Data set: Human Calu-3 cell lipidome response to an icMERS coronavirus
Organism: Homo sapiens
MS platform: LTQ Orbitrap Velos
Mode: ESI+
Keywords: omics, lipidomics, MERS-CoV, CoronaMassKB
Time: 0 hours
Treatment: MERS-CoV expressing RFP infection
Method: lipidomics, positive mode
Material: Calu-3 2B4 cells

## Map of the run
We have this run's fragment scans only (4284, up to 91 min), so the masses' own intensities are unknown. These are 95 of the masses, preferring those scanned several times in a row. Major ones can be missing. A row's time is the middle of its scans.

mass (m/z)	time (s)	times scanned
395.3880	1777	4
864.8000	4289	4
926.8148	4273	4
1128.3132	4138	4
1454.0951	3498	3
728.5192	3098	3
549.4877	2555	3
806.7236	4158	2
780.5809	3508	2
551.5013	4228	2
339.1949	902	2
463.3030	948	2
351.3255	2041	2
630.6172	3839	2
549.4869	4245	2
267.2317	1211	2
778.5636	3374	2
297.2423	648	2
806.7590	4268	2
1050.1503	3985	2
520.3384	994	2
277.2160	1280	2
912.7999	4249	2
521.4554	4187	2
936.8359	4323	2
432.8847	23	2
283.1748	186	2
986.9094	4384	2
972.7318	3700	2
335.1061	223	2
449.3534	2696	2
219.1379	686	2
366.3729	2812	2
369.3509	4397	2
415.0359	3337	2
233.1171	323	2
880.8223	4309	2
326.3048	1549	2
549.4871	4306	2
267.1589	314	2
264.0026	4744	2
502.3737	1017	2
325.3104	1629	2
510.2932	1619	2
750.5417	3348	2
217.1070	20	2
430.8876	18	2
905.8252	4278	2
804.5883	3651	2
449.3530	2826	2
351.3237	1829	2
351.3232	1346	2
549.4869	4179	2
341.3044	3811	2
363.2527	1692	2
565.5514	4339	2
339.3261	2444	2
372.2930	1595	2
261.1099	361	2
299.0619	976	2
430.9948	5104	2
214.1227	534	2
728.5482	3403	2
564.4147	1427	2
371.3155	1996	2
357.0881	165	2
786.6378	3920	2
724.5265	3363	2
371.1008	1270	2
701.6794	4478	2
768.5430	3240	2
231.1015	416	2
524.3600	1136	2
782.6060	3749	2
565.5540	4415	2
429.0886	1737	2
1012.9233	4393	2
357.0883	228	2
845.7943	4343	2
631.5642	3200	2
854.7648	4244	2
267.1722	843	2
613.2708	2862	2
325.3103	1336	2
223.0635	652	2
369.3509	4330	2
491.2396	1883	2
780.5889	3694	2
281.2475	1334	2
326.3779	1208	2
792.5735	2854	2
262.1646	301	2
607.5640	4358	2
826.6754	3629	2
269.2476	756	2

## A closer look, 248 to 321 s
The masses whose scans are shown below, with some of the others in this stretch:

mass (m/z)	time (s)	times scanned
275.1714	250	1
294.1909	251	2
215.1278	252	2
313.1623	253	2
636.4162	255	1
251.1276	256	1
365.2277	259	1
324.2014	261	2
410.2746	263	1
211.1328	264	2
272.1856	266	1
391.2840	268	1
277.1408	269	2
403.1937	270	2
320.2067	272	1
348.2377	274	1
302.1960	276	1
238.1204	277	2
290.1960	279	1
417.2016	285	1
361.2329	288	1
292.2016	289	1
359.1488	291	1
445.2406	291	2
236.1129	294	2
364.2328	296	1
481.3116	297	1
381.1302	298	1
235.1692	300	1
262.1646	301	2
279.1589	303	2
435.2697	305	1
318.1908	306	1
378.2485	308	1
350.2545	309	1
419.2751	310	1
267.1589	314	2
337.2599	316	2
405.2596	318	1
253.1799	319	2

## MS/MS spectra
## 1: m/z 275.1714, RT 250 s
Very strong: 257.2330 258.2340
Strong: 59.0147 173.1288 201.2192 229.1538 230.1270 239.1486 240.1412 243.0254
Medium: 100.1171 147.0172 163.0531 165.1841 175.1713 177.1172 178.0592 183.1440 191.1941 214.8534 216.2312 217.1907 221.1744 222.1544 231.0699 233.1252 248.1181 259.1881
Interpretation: Mass differences fit C3H6 to 233.1252. Small ions: 173.1288 C8H17N2O2+.

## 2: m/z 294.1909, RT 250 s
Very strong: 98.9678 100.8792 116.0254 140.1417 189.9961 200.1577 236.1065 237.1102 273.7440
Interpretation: Tentative composition C13H28NO6+. This ion alone may not settle the call.

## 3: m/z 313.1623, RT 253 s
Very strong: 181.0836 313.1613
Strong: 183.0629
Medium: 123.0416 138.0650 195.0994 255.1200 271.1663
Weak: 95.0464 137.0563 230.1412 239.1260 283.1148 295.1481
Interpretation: Ion C14H26NaO6+, likely [M+Na]+ of C14H26O6; structure open. Estimated probability 0.87.

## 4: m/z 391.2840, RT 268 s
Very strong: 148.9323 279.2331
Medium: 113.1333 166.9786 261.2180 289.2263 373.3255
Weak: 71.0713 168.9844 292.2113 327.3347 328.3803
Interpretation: Tentative composition C24H39O4+. Some main peaks are unassigned, so the spectrum may be mixed.

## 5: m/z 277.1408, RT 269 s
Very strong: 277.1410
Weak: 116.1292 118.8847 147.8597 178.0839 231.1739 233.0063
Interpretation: Tentative composition C14H22NaO4+. A better scan would help confirm this.

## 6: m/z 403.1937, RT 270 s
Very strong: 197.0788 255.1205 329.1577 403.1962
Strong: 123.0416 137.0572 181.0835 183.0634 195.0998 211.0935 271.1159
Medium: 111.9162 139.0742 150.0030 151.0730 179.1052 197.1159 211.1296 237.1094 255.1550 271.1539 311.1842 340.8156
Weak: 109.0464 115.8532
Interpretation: Ion C17H32NaO9+, likely [M+Na]+ of C17H32O9; structure open. Estimated probability 0.77.

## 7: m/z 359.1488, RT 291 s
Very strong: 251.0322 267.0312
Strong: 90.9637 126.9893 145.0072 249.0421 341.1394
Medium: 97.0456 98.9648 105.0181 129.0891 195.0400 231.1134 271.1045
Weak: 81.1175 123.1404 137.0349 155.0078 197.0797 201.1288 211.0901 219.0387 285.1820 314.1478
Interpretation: Mass differences fit H2O to 341.1394. Tentative composition C20H23O6+. Some main peaks are unassigned, so the spectrum may be mixed.

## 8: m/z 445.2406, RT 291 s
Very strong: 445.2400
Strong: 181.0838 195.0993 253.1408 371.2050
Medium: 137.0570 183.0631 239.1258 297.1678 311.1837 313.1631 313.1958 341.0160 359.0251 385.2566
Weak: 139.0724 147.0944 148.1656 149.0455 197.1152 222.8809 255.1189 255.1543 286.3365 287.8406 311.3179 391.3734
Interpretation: Assigned product ions: 253.1408 C12H22NaO4+, 195.0993 C9H16NaO3+, 181.0838 C8H14NaO3+. Tentative composition C20H38NaO9+. Estimated probability 0.69.

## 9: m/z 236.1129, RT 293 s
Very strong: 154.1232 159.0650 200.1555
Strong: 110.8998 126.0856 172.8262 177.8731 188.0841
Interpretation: Tentative composition C9H18NO6+.

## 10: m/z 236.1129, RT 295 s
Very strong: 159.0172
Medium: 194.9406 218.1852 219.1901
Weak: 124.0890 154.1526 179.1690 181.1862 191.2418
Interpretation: Tentative composition C9H18NO6+. A better scan would help confirm this. Some main peaks are unassigned, so the spectrum may be mixed.

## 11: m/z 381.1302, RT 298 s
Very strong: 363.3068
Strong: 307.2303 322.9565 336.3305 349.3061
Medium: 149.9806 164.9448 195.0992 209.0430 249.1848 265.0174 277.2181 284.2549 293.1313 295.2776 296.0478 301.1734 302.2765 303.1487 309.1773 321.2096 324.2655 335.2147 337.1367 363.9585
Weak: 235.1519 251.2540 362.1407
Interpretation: Tentative composition C20H22NaO6+. A better scan would help confirm this.

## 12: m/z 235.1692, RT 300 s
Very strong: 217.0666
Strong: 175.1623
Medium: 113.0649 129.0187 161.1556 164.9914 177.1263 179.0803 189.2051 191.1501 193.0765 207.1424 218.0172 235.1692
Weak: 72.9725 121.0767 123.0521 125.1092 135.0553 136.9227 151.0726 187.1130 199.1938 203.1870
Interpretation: Tentative composition C15H23O2+. A better scan would help confirm this. Some main peaks are unassigned, so the spectrum may be mixed.

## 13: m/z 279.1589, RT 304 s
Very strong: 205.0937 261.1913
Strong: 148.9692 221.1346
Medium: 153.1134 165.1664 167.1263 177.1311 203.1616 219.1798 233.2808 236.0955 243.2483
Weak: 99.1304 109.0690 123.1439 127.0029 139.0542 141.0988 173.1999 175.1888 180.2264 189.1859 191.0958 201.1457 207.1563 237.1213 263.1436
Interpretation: Composition C16H23O4+; not identified further. A better scan would help confirm this. Some main peaks are unassigned, so the spectrum may be mixed.

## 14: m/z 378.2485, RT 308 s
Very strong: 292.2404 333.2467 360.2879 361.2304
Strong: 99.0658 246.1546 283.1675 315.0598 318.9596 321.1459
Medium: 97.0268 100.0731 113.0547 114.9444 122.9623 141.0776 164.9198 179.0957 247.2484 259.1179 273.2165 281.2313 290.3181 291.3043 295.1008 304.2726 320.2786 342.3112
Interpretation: Tentative composition C18H36NO7+. This ion alone may not settle the call. Some main peaks are unassigned, so the spectrum may be mixed.

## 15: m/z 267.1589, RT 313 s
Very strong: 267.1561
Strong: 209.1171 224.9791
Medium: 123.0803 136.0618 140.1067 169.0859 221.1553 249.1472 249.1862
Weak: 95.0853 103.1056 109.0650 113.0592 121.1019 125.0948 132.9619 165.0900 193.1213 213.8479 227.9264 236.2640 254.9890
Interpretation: Mass differences fit C6H10O4 to 121.1019. Small ions: 123.0803 C8H11O+, 109.0650 C7H9O+, 95.0853 C7H11+.

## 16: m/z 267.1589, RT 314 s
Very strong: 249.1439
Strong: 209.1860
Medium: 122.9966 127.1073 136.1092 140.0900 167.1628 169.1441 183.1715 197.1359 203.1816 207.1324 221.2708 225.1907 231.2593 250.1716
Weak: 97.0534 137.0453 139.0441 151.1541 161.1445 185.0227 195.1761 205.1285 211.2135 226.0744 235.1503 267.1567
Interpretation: Tentative composition C15H23O4+. Some main peaks are unassigned, so the spectrum may be mixed.

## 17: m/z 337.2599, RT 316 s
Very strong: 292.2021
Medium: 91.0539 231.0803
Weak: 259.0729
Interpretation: Mass differences fit C2H7N to 292.2021. Small ions: 91.0539 C7H7+. Tentative formulas, best first: C18H33N4O2+ 0.37.

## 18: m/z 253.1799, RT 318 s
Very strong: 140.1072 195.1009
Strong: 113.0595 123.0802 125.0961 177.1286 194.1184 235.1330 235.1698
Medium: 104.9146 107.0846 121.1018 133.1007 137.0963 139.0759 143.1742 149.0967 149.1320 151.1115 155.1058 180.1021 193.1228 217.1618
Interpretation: Mass differences fit H2O to 235.1698. Composition C15H25O3+; not identified further. Estimated probability 0.95.

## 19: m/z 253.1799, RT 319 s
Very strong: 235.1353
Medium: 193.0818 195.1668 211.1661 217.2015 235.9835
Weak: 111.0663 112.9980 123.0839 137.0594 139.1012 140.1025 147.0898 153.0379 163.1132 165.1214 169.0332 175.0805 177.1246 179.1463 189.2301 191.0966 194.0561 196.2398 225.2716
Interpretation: Composition C15H25O3+; not identified further. A better scan would help confirm this. Some main peaks are unassigned, so the spectrum may be mixed.

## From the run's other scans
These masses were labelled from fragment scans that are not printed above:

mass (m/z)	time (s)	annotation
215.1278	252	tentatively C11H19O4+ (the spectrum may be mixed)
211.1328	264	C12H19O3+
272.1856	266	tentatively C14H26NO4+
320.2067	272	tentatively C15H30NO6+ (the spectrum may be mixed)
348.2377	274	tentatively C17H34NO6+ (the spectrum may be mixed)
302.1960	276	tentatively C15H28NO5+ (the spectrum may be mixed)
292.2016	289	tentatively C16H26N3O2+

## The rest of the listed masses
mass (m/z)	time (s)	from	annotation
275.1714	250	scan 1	unlabelled
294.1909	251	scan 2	tentatively C13H28NO6+
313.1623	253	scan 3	probably C14H26O6 [M+Na]+
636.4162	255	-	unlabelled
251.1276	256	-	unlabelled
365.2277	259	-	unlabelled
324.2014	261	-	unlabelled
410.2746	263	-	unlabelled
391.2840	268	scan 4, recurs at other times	tentatively C24H39O4+ (the spectrum may be mixed) (perhaps background, or a peak's tail)
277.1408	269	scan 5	tentatively C14H22NaO4+
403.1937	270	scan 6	probably C17H32O9 [M+Na]+
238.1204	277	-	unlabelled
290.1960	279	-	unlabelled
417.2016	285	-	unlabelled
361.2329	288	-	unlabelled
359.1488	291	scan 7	tentatively C20H23O6+ (the spectrum may be mixed)
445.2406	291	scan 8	tentatively C20H38NaO9+
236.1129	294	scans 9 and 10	tentatively C9H18NO6+
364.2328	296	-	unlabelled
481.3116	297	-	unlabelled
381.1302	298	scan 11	tentatively C20H22NaO6+
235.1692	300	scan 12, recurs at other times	tentatively C15H23O2+ (the spectrum may be mixed) (perhaps background, or a peak's tail)
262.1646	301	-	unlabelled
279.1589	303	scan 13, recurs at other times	probably C16H23O4+ (the spectrum may be mixed) (perhaps background, or a peak's tail)
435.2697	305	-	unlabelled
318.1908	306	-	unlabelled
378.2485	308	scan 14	tentatively C18H36NO7+ (the spectrum may be mixed)
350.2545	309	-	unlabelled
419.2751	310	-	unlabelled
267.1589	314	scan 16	tentatively C15H23O4+ (the spectrum may be mixed)
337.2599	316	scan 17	unlabelled
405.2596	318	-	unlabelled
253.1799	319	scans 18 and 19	C15H25O3+